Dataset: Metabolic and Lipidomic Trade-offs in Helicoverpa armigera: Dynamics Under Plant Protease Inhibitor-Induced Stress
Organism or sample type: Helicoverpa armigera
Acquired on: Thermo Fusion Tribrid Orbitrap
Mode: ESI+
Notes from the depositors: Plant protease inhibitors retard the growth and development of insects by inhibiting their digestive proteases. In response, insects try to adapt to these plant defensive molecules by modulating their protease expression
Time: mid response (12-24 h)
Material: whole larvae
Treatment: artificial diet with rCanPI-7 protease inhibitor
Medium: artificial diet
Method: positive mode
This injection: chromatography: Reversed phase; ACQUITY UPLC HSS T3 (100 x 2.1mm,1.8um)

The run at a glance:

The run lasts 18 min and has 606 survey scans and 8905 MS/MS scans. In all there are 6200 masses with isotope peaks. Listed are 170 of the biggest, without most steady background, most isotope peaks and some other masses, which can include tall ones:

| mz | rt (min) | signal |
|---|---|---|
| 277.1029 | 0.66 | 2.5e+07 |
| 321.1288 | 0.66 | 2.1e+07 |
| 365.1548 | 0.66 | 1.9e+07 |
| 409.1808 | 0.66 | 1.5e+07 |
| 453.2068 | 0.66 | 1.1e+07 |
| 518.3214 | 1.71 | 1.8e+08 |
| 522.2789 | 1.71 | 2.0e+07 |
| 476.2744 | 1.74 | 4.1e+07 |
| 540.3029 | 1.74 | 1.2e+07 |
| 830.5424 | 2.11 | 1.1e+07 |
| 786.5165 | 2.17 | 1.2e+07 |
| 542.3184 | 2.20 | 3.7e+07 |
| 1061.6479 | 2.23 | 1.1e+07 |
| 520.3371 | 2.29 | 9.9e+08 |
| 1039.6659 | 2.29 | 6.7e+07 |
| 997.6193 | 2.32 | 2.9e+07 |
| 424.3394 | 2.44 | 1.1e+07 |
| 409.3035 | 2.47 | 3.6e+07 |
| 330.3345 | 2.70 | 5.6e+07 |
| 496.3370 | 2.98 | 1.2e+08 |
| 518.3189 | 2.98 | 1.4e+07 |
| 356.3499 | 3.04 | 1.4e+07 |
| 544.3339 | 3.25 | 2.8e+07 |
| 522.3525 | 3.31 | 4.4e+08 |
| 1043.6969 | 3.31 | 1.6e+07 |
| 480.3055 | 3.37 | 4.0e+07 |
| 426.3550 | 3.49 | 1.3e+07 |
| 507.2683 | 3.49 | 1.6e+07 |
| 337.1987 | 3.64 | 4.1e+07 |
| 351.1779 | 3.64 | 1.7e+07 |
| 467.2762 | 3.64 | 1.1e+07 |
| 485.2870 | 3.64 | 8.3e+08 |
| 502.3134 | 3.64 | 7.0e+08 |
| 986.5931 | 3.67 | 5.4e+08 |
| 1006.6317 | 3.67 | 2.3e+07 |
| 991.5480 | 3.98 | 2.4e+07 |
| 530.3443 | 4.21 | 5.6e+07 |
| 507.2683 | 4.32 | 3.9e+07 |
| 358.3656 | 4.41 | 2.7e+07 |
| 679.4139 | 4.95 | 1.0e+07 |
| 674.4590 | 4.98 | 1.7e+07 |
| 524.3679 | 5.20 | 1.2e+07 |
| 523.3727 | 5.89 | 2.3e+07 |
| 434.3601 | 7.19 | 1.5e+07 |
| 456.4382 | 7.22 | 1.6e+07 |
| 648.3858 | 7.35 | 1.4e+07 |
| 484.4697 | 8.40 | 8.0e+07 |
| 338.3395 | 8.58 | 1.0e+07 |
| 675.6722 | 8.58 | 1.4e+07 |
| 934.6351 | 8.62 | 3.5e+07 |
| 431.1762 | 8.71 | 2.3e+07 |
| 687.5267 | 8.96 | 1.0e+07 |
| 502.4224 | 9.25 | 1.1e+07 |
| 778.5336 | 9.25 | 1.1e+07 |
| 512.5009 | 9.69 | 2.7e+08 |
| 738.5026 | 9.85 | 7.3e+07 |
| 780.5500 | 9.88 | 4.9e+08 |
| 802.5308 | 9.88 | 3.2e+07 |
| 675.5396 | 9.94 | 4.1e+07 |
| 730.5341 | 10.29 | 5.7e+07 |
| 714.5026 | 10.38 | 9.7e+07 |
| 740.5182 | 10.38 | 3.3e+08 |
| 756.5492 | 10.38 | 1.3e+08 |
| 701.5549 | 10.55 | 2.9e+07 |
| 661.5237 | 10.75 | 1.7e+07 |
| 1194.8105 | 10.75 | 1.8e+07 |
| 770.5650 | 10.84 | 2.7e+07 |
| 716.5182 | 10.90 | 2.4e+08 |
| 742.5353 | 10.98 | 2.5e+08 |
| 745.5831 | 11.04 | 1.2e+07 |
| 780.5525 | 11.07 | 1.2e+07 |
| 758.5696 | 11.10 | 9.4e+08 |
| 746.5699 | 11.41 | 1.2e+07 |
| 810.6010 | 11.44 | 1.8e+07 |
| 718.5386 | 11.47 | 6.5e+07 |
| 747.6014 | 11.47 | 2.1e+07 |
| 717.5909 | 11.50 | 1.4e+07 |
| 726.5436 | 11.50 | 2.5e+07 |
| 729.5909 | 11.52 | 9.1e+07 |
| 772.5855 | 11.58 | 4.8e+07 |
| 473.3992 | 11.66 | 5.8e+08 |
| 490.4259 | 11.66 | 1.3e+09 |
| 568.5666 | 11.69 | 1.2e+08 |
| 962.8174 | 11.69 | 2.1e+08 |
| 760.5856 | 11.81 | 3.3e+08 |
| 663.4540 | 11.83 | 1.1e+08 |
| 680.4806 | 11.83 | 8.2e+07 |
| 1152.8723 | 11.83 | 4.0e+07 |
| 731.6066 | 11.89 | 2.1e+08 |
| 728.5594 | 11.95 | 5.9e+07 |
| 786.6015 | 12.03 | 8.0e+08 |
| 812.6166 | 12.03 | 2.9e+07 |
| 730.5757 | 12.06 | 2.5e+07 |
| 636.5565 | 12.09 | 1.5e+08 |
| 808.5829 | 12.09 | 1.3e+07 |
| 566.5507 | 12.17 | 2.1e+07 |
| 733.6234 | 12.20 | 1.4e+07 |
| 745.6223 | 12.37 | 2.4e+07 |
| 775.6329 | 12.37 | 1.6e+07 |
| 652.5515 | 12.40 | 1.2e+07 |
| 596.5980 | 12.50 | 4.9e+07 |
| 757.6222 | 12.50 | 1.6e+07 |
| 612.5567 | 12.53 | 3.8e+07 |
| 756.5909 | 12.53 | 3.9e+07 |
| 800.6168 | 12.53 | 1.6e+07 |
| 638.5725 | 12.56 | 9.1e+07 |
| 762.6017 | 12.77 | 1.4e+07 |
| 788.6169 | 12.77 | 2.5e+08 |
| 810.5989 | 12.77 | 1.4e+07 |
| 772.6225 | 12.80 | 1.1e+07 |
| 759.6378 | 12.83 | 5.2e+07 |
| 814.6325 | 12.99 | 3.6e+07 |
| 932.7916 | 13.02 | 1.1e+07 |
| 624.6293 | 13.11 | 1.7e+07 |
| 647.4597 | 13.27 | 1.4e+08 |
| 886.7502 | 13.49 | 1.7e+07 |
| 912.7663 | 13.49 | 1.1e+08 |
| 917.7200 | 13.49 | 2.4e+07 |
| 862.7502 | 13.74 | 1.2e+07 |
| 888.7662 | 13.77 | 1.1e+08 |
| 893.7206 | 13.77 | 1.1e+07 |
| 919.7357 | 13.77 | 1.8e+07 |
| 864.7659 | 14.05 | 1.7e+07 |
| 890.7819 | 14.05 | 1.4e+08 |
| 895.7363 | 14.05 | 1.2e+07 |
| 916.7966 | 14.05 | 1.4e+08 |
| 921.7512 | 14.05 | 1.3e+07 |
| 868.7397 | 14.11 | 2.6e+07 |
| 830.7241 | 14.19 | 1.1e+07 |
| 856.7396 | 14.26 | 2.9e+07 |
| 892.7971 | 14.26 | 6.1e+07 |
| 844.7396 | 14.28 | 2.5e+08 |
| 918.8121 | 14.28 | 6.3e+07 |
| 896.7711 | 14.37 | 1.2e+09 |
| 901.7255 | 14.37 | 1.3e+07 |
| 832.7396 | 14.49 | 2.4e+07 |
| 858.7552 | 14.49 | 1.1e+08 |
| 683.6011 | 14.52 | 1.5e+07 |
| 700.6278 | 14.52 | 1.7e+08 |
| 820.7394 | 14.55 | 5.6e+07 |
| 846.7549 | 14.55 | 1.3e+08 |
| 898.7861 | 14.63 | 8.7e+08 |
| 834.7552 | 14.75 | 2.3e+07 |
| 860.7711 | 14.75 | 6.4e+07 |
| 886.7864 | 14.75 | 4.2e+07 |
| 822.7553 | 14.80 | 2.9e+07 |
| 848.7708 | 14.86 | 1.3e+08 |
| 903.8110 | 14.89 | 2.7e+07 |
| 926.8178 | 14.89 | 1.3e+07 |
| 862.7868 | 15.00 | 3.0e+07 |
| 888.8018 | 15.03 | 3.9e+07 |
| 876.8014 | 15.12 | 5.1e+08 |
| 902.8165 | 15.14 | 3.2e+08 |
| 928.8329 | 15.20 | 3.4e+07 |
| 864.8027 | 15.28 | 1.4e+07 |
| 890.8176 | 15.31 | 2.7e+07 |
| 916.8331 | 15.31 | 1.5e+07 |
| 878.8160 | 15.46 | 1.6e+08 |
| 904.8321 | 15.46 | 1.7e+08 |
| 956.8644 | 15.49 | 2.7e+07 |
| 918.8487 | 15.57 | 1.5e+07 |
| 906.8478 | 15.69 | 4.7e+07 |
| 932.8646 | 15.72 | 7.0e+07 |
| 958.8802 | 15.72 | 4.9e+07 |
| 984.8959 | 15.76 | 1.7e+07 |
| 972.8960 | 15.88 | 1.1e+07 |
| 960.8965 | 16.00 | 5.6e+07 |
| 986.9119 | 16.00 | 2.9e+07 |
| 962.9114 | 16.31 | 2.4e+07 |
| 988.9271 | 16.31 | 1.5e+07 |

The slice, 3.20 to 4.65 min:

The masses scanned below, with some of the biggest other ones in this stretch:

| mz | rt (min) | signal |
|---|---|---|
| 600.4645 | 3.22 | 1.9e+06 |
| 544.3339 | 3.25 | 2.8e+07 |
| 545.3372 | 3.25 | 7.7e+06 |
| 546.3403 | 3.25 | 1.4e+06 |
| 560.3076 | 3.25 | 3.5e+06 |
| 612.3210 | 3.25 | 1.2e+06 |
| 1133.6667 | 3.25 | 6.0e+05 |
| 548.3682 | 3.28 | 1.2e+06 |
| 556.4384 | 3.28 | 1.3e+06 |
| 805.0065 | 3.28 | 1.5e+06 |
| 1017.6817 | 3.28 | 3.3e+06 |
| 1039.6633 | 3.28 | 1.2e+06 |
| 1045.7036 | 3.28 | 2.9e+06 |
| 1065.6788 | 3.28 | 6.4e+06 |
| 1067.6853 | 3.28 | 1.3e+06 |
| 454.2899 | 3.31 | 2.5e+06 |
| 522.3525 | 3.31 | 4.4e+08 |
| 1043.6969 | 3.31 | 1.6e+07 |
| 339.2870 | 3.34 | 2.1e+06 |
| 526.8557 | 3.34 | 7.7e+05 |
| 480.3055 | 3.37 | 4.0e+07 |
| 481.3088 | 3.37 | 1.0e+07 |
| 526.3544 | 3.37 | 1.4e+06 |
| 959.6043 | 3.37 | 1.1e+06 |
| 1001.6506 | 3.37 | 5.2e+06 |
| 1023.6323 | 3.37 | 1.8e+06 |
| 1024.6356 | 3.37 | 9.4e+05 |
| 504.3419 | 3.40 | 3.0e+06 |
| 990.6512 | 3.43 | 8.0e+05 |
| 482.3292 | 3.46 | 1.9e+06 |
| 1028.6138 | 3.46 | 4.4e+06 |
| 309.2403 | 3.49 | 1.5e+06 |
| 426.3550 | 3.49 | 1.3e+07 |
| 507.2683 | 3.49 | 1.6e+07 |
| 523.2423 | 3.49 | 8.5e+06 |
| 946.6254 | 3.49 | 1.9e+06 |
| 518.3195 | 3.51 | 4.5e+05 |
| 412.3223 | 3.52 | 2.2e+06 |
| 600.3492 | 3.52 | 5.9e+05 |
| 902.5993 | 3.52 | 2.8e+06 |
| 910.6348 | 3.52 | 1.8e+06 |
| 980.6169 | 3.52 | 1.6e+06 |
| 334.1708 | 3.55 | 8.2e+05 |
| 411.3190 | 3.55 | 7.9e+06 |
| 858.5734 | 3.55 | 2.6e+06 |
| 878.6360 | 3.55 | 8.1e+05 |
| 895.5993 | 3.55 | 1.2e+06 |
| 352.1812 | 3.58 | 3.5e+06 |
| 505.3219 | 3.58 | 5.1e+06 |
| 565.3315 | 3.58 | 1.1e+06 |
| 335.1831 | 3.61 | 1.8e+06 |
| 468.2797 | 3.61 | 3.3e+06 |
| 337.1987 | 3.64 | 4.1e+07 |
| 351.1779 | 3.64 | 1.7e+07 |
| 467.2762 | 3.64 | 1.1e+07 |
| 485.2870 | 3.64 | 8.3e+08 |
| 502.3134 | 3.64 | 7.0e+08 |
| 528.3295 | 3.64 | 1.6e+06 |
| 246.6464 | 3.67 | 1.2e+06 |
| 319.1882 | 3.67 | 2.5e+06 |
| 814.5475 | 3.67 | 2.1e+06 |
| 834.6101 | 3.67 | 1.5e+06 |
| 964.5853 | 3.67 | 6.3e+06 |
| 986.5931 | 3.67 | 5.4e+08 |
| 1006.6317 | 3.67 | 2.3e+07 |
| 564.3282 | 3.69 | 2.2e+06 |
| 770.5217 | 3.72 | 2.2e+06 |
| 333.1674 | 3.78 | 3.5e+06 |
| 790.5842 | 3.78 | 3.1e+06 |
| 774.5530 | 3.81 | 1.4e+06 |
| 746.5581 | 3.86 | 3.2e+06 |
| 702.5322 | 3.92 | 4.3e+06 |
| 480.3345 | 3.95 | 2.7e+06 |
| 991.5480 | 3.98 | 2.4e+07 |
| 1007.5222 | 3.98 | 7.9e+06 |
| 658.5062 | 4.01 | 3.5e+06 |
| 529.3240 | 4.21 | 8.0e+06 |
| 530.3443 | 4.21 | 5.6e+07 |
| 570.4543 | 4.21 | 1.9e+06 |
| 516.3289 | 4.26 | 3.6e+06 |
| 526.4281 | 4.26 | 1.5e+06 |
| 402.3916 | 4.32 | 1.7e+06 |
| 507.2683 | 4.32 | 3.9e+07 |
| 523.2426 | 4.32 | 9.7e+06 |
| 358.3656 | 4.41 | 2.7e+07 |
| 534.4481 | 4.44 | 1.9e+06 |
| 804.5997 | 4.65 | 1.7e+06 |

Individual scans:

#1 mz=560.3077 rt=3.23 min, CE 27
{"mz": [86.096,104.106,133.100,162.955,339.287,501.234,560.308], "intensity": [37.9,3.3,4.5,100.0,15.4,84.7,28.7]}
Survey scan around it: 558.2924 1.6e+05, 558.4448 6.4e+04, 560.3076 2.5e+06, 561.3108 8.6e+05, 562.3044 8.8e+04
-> Likely the lipid LPC 18:1 (C26H52NO7P, [M+K]+).
Peak formulas, by exact mass:
- 560.308 C26H52KNO7P+ precursor
- 501.234 C23H43KO7P+ (C3H9N lost)
- 339.287 C21H39O3+
- 162.955 C2H5KO4P+
- 133.100 C10H13+
- 86.096 C5H12N+

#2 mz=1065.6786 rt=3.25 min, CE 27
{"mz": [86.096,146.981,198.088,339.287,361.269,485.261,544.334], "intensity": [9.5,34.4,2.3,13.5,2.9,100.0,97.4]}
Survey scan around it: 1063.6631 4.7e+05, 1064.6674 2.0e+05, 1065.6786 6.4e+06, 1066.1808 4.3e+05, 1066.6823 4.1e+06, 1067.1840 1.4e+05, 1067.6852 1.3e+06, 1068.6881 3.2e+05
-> Elutes with scan 1, and the two masses fit one molecule, C26H52NO7P, as [M+K]+ there and [2M+Na]+ here. The ion is then C52H104N2NaO14P2+.
Peak formulas, by exact mass:
- 146.981 C2H5NaO4P+
- 86.096 C5H12N+

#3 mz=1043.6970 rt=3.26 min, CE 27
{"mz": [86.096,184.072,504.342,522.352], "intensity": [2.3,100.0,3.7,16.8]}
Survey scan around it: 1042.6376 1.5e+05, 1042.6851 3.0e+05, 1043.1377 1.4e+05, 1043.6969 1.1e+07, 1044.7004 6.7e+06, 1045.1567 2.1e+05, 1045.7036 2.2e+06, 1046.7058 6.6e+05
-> The ion is C52H105N2O14P2+.
Peak formulas, by exact mass:
- 184.072 C5H15NO4P+

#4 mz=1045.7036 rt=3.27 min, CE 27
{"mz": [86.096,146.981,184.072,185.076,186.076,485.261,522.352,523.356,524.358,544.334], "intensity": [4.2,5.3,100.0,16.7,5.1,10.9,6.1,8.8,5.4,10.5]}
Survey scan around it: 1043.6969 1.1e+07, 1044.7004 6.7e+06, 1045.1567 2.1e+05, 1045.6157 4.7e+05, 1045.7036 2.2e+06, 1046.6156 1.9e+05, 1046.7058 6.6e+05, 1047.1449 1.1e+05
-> Tentative composition C52H105N2O14P2+. The selected precursor is its M+2 isotope peak.

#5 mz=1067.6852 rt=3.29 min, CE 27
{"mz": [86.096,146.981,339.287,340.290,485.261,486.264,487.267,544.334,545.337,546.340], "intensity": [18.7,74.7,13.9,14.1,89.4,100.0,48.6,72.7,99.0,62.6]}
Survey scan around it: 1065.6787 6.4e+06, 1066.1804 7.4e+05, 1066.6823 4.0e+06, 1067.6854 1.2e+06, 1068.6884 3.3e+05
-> Tentative composition C52H104N2NaO14P2+. The selected precursor is its M+2 isotope peak.

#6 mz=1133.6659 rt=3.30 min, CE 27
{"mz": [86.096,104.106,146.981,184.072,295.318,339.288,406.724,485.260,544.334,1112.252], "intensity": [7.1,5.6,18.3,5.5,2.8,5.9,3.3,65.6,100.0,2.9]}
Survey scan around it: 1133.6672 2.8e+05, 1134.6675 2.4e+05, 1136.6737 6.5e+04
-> Small ions: 104.106 C5H14NO+, 86.096 C5H12N+.

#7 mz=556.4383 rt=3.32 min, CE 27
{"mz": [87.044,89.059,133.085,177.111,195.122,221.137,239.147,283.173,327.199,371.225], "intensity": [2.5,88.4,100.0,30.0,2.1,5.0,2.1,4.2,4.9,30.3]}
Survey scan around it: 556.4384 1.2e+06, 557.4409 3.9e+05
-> [M+NH4]+ of C28H58O9; probably Octaethylene glycol monododecyl ether, CCCCCCCCCCCCOCCOCCOCCOCCOCCOCCOCCOCCO or a near isomer.
Peak formulas, by exact mass:
- 371.225 C16H35O9+
- 327.199 C14H31O8+
- 283.173 C12H27O7+
- 221.137 C10H21O5+
- 177.111 C8H17O4+
- 133.085 C6H13O3+
- 89.059 C4H9O2+

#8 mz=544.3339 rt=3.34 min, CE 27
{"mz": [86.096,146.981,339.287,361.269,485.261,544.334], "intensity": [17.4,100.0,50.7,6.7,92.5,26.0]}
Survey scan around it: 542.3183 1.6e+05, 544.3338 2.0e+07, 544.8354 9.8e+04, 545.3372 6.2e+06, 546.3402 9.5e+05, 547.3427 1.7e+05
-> Appears at about the same time as scan 1, and the two masses fit one molecule, C26H52NO7P, as [M+K]+ there and [M+Na]+ here. So this ion is probably C26H52NNaO7P+.
Peak formulas, by exact mass:
- 544.334 C26H52NNaO7P+ precursor
- 485.261 C23H43NaO7P+ (C3H9N lost)
- 146.981 C2H5NaO4P+
- 86.096 C5H12N+

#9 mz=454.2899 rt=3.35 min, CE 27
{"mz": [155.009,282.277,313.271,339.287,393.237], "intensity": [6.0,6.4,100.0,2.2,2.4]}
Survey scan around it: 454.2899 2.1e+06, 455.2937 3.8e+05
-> [M+H]+ of LPE 16:0, C21H44NO7P; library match, given at the level the spectrum supports.
Peak formulas, by exact mass:
- 393.237 C19H38O6P+ (C2H7NO lost)
- 313.271 C19H37O3+
- 282.277 C18H36NO+
- 155.009 C3H8O5P+

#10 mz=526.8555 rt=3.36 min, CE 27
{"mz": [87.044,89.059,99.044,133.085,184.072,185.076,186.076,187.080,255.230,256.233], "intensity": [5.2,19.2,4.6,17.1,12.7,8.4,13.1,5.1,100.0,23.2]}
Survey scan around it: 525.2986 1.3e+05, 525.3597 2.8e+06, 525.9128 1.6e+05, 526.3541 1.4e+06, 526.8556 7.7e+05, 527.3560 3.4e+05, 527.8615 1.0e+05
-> Small ions: 89.059 C4H9O2+, 87.044 C4H7O2+. The spectrum may be mixed.

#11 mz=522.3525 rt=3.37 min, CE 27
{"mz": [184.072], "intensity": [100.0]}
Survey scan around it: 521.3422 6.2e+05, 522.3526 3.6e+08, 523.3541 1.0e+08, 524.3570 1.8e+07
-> Comes out with scan 1, and the two masses fit one molecule, C26H52NO7P, as [M+K]+ there and [M+H]+ here. So this ion is probably C26H53NO7P+.
Peak formulas, by exact mass:
- 184.072 C5H15NO4P+

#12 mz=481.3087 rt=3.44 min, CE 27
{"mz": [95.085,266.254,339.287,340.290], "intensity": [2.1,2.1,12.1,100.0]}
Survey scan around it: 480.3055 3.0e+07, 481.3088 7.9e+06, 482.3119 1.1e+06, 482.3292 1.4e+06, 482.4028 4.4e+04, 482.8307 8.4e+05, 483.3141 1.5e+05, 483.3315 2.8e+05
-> The ion is C23H47NO7P+. The selected precursor is its M+1 isotope peak.

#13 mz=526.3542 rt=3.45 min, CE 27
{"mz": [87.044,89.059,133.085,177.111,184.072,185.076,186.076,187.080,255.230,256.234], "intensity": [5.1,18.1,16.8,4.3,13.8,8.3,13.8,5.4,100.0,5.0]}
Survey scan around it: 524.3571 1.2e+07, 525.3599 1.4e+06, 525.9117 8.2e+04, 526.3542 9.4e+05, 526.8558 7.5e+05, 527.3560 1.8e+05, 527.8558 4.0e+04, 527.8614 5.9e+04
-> Small ions: 89.059 C4H9O2+, 87.044 C4H7O2+.

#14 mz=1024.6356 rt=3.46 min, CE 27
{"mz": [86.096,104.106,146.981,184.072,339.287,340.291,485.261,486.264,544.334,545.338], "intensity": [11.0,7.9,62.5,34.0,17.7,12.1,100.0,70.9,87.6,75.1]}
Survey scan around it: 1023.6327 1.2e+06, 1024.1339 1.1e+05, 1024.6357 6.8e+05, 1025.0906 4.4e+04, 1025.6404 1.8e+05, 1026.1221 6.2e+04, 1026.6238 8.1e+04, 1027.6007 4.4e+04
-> Small ions: 104.106 C5H14NO+, 86.096 C5H12N+.

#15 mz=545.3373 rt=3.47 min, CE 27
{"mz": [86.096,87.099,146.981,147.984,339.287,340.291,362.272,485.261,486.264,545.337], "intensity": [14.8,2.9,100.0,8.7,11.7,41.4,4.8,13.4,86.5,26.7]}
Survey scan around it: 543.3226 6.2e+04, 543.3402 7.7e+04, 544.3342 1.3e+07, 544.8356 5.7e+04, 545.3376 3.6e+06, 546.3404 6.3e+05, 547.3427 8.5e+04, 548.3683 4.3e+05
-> Lipid LPC 18:1 (C26H52NO7P, [M+Na]+); chains and positions are not fixed. The selected precursor is its M+1 isotope peak.

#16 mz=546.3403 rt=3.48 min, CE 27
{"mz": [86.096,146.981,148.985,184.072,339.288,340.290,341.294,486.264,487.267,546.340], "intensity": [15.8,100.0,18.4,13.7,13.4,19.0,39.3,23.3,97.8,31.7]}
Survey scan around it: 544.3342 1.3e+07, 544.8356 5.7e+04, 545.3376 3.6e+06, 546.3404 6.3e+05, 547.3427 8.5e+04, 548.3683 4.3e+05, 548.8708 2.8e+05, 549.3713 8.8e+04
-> Mass differences fit C3H9N to 487.267. Small ions: 86.096 C5H12N+.

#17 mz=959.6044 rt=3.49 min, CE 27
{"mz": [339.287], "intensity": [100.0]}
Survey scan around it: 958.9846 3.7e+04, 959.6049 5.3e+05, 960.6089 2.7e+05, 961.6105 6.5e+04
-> Tentative composition C46H93N2O14P2+.
Peak formulas, by exact mass:
- 339.287 C21H39O3+

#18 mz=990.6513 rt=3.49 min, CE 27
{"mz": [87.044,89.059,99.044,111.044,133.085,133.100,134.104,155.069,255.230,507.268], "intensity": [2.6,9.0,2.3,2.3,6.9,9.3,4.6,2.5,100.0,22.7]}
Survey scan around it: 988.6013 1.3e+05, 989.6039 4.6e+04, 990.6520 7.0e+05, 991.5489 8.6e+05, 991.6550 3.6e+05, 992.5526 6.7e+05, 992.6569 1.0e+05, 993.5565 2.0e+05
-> Small ions: 133.100 C10H13+, 89.059 C4H9O2+.

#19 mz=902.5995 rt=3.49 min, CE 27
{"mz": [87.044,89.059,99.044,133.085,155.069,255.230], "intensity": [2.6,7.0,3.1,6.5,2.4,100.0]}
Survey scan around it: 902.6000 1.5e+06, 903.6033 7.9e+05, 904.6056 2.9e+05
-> Tentative composition C44H88NO17+.
Peak formulas, by exact mass:
- 255.230 C16H31O2+
- 133.085 C6H13O3+
- 89.059 C4H9O2+
Ranked candidates for C44H84O17 [M+NH4]+:
- 0.10 CCCCCCCCCCCCCC(=O)OCCOCCOCCOCCOCCOCCOCCOCCOCCOCCOCCOCCOC(=O)CCCCC(=O)O (in silico)
- 0.90 none of these

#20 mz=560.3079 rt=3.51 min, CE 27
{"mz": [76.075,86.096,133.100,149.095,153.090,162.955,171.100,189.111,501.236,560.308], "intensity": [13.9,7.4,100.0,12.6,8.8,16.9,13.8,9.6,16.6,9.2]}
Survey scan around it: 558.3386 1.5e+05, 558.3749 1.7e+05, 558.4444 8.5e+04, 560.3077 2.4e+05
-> Likely the lipid LPC 18:1 (C26H52NO7P, [M+K]+). This scan alone may not settle the call.
Peak formulas, by exact mass:
- 560.308 C26H52KNO7P+ precursor
- 501.236 C23H43KO7P+ (C3H9N lost)
- 189.111 C9H17O4+
- 171.100 C9H15O3+
- 162.955 C2H5KO4P+
- 153.090 C9H13O2+
- 149.095 C10H13O+
- 133.100 C10H13+
- 86.096 C5H12N+
- 76.075 C3H10NO+

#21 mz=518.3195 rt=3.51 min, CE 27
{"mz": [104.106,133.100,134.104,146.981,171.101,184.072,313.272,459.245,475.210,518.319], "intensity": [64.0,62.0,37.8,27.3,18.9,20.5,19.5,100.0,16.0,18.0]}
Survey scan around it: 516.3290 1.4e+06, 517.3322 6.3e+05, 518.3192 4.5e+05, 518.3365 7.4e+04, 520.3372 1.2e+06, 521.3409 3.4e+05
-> A weak lead: LPC 16:0, C24H50NO7P, [M+Na]+.
Peak formulas, by exact mass:
- 518.319 C24H50NNaO7P+ precursor
- 459.245 C21H41NaO7P+ (C3H9N lost)
- 313.272 C19H37O3+
- 171.101 C9H15O3+
- 146.981 C2H5NaO4P+
- 133.100 C10H13+
- 104.106 C5H14NO+

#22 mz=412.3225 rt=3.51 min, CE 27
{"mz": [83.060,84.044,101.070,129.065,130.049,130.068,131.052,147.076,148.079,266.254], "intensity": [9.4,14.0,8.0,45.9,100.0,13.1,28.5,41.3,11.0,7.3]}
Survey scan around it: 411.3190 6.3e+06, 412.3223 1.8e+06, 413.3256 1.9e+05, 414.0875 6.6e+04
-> A weak lead: FA 18:1 amide of glutamine, C23H42N2O4, [M+H]+. The selected precursor is its M+1 isotope peak.

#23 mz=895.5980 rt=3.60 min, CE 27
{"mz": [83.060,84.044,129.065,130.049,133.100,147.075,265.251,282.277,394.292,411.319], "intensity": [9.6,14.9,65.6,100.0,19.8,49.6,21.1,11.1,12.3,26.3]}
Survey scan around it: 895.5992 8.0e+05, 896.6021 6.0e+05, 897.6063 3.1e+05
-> Small ions: 133.100 C10H13+, 130.049 C5H8NO3+, 84.044 C4H6NO+, 83.060 C4H7N2+.

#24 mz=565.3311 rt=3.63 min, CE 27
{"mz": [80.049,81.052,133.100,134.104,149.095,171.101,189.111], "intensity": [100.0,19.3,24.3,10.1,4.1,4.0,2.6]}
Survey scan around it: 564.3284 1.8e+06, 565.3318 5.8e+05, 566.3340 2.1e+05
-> Small ions: 133.100 C10H13+, 80.049 C5H6N+.

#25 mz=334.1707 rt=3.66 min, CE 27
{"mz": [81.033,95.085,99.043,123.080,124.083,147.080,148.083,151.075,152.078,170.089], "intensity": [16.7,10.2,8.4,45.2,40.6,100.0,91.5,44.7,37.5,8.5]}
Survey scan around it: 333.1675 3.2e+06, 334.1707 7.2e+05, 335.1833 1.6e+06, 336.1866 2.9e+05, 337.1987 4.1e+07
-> Small ions: 95.085 C7H11+.

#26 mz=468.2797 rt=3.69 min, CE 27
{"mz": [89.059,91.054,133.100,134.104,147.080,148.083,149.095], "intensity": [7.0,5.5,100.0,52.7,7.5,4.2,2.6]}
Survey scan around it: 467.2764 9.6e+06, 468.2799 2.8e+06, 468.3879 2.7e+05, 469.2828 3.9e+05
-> Small ions: 133.100 C10H13+, 91.054 C7H7+, 89.059 C4H9O2+.

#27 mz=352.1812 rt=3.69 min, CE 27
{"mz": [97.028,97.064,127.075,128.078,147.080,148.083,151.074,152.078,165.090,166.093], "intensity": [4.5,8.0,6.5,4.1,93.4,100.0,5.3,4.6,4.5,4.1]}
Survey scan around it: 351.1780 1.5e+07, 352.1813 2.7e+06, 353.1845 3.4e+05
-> Tentative composition C19H27O6+. The selected precursor is its M+1 isotope peak.

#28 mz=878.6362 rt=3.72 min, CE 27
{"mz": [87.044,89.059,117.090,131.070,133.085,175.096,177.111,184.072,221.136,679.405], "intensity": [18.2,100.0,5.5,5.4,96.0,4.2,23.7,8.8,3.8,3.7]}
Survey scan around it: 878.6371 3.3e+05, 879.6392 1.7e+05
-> Tentative composition C43H92NO16+.
Peak formulas, by exact mass:
- 177.111 C8H17O4+
- 175.096 C8H15O4+
- 133.085 C6H13O3+
- 131.070 C6H11O3+
- 117.090 C6H13O2+
- 89.059 C4H9O2+
- 87.044 C4H7O2+
Ranked candidates for C43H88O16 [M+NH4]+:
- 0.34 CCCCCCCCCCCCCOCCOCCOCCOCCOCCOCCOCCOCCOCCOCCOCCOCCOCCOCCOCCO
- 0.66 none of these

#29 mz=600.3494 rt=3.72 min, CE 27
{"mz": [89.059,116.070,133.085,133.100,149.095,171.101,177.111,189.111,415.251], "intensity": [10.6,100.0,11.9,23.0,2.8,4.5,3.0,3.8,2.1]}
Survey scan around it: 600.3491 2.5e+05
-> Small ions: 133.100 C10H13+, 116.070 C5H10NO2+, 89.059 C4H9O2+. Formula candidates: C27H55NO11P+, score 0.09.

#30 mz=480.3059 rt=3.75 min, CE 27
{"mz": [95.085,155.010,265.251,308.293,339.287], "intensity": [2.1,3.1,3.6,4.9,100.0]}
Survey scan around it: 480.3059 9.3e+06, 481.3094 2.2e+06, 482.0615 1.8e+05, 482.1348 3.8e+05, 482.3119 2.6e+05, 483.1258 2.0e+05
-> Lipid: LPE 18:1 (C23H46NO7P, [M+H]+).
Peak formulas, by exact mass:
- 339.287 C21H39O3+
- 308.293 C20H38NO+

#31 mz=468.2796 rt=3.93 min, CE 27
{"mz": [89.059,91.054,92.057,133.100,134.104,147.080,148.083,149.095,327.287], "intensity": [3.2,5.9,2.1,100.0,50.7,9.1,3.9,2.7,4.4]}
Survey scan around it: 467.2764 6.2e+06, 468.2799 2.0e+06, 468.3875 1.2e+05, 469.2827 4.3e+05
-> Small ions: 133.100 C10H13+, 91.054 C7H7+.

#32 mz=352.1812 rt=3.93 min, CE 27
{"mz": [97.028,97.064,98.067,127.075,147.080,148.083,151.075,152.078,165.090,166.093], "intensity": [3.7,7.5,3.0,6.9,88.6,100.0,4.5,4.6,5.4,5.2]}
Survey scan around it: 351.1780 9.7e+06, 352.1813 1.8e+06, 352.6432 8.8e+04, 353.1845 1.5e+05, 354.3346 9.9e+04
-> Tentative composition C19H27O6+. The selected precursor is its M+1 isotope peak.

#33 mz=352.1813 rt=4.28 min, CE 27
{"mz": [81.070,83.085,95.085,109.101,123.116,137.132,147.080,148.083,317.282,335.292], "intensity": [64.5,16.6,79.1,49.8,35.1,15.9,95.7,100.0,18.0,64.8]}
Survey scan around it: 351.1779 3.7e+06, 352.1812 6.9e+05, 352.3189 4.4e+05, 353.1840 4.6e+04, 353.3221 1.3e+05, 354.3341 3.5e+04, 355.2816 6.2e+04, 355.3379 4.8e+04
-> Tentative composition C19H27O6+. The selected precursor is its M+1 isotope peak.

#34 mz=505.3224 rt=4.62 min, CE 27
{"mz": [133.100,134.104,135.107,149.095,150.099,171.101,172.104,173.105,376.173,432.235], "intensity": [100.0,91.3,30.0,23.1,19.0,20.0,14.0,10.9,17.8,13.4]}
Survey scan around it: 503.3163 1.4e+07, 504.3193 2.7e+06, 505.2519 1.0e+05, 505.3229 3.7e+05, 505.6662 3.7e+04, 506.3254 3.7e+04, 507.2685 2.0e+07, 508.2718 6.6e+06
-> Tentative composition C29H47NO4P+. The selected precursor is its M+1 isotope peak.

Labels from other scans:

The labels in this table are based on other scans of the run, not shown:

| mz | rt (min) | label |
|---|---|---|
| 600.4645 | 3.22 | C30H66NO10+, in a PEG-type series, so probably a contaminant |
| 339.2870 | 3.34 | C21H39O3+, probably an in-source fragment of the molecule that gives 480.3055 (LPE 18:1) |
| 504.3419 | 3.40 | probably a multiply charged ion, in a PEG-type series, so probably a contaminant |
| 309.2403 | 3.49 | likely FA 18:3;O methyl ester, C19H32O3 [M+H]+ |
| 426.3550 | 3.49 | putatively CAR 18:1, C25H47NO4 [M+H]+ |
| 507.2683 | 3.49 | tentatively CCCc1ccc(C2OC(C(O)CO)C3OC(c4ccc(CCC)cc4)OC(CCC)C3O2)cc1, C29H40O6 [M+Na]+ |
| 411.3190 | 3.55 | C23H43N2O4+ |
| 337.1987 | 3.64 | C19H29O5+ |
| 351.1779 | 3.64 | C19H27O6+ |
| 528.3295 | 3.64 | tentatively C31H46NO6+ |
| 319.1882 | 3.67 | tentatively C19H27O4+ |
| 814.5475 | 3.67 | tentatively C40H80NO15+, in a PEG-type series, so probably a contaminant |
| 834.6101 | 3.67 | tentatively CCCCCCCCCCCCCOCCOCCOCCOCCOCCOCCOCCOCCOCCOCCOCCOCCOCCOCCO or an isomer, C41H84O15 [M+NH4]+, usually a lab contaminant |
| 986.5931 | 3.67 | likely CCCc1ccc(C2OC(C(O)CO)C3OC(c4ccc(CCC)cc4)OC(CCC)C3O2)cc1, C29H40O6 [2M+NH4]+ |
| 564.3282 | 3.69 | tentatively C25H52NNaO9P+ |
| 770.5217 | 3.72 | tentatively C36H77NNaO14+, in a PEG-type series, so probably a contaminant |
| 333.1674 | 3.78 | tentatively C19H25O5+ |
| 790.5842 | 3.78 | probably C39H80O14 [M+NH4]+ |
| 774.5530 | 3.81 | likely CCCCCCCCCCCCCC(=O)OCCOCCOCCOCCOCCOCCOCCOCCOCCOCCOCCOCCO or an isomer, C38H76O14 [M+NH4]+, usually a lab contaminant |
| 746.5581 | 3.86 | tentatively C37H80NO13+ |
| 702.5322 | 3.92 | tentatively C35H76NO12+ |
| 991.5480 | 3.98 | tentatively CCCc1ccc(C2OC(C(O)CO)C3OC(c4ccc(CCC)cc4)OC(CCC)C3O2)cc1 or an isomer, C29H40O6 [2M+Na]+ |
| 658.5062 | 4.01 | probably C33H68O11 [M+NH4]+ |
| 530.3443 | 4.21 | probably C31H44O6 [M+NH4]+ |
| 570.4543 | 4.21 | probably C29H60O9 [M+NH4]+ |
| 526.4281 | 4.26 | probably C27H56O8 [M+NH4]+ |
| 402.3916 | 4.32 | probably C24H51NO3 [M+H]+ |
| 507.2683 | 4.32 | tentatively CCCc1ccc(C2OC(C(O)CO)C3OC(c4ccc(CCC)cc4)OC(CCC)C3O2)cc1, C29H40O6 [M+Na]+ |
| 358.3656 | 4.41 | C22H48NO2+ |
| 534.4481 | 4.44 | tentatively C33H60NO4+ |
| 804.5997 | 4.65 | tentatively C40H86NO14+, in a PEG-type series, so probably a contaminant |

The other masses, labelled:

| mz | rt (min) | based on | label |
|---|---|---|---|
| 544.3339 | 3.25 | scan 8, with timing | probably [M+Na]+ of the molecule that gives 560.3076 (likely LPC 18:1) |
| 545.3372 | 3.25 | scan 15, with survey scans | probably an isotope peak of 544.3339 |
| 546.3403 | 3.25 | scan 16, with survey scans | probably an isotope peak of 544.3339 |
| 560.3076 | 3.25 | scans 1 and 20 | likely LPC 18:1, C26H52NO7P [M+K]+ |
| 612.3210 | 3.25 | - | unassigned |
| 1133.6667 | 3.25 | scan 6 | unassigned |
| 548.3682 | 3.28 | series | likely a PEG-type polymer or detergent, one of a series with steps of C2H4O |
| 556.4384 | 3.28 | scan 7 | likely Octaethylene glycol monododecyl ether or an isomer, C28H58O9 [M+NH4]+, usually a lab contaminant |
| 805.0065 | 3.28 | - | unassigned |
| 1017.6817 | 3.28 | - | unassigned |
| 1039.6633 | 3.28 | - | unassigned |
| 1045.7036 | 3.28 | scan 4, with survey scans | probably an isotope peak of 1043.6969 |
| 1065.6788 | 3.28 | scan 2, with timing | probably [2M+Na]+ of the molecule that gives 560.3076 (likely LPC 18:1) |
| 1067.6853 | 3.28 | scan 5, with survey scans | probably an isotope peak of 1065.6788 |
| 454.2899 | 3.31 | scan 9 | putatively LPE 16:0, C21H44NO7P [M+H]+ |
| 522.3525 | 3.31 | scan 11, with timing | probably [M+H]+ of the molecule that gives 560.3076 (likely LPC 18:1) |
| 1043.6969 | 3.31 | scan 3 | C52H105N2O14P2+ |
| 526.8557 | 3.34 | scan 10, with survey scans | probably an isotope peak of 526.3544 |
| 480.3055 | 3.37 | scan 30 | LPE 18:1, C23H46NO7P [M+H]+ |
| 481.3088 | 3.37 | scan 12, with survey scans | probably an isotope peak of 480.3055 |
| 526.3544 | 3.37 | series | likely a PEG-type polymer or detergent, one of a series with steps of C2H4O |
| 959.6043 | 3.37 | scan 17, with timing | probably [2M+H]+ of the molecule that gives 480.3055 (LPE 18:1) |
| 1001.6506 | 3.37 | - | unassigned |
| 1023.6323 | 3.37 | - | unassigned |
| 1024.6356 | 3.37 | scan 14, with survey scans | probably an isotope peak of 1023.6323 |
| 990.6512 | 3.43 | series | likely a PEG-type polymer or detergent, one of a series with steps of C2H4O |
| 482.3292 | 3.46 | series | likely a PEG-type polymer or detergent, one of a series with steps of C2H4O |
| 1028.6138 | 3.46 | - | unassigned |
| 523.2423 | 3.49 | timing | probably [M+K]+ of the molecule that gives 507.2683 (C29H40O6) |
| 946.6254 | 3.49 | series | likely a PEG-type polymer or detergent, one of a series with steps of C2H4O |
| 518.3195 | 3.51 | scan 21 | tentatively LPC 16:0, C24H50NO7P [M+Na]+ |
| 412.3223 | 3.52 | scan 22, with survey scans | probably an isotope peak of 411.3190 |
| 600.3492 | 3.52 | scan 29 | unassigned |
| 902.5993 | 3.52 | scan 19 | tentatively C44H88NO17+, in a PEG-type series, so probably a contaminant |
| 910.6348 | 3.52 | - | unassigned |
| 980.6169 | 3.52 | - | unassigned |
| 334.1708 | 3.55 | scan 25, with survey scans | probably an isotope peak of 333.1674 |
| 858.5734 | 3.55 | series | likely a PEG-type polymer or detergent, one of a series with steps of C2H4O |
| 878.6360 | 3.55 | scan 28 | tentatively C43H92NO16+ |
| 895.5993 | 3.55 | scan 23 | unassigned |
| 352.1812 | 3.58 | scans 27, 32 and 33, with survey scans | probably an isotope peak of 351.1779 |
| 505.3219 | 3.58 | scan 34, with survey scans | probably an isotope peak of 502.3134 |
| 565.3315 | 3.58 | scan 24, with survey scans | probably an isotope peak of 564.3282 |
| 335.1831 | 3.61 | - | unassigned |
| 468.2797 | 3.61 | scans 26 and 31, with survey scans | probably an isotope peak of 467.2762 |
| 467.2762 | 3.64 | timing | probably [M+H-H2O]+ of the molecule that gives 986.5931 (C29H40O6) |
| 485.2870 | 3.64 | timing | probably [M+H]+ of the molecule that gives 986.5931 (C29H40O6) |
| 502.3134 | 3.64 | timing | probably [M+NH4]+ of the molecule that gives 986.5931 (C29H40O6) |
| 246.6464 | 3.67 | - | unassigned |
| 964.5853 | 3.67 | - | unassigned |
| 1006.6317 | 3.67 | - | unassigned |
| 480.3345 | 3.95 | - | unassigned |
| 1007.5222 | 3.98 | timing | probably [2M+K]+ of the molecule that gives 991.5480 (C29H40O6) |
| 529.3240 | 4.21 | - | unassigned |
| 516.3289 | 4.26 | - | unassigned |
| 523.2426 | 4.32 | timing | probably [M+K]+ of the molecule that gives 507.2683 (C29H40O6) |

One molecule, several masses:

- At 3.25 min, 4 masses probably come from one molecule, likely LPC 18:1 (C26H52NO7P): 560.3076 [M+K]+, 522.3525 [M+H]+, 544.3339 [M+Na]+ and 1065.6788 [2M+Na]+.
- At 3.37 min, 3 masses probably come from one molecule, LPE 18:1 (C23H46NO7P): 480.3055 [M+H]+, 959.6043 [2M+H]+ and 339.2870 fragment.
- At 3.49 min, 2 masses probably come from one molecule, tentatively CCCc1ccc(C2OC(C(O)CO)C3OC(c4ccc(CCC)cc4)OC(CCC)C3O2)cc1 (C29H40O6): 507.2683 [M+Na]+ and 523.2423 [M+K]+.
- At 3.67 min, 4 masses probably come from one molecule, likely CCCc1ccc(C2OC(C(O)CO)C3OC(c4ccc(CCC)cc4)OC(CCC)C3O2)cc1 (C29H40O6): 986.5931 [2M+NH4]+, 485.2870 [M+H]+, 502.3134 [M+NH4]+ and 467.2762 [M+H-H2O]+.
- At 3.98 min, 2 masses probably come from one molecule, tentatively CCCc1ccc(C2OC(C(O)CO)C3OC(c4ccc(CCC)cc4)OC(CCC)C3O2)cc1 or an isomer (C29H40O6): 991.5480 [2M+Na]+ and 1007.5222 [2M+K]+.
- At 4.32 min, 2 masses probably come from one molecule, tentatively CCCc1ccc(C2OC(C(O)CO)C3OC(c4ccc(CCC)cc4)OC(CCC)C3O2)cc1 (C29H40O6): 507.2683 [M+Na]+ and 523.2426 [M+K]+.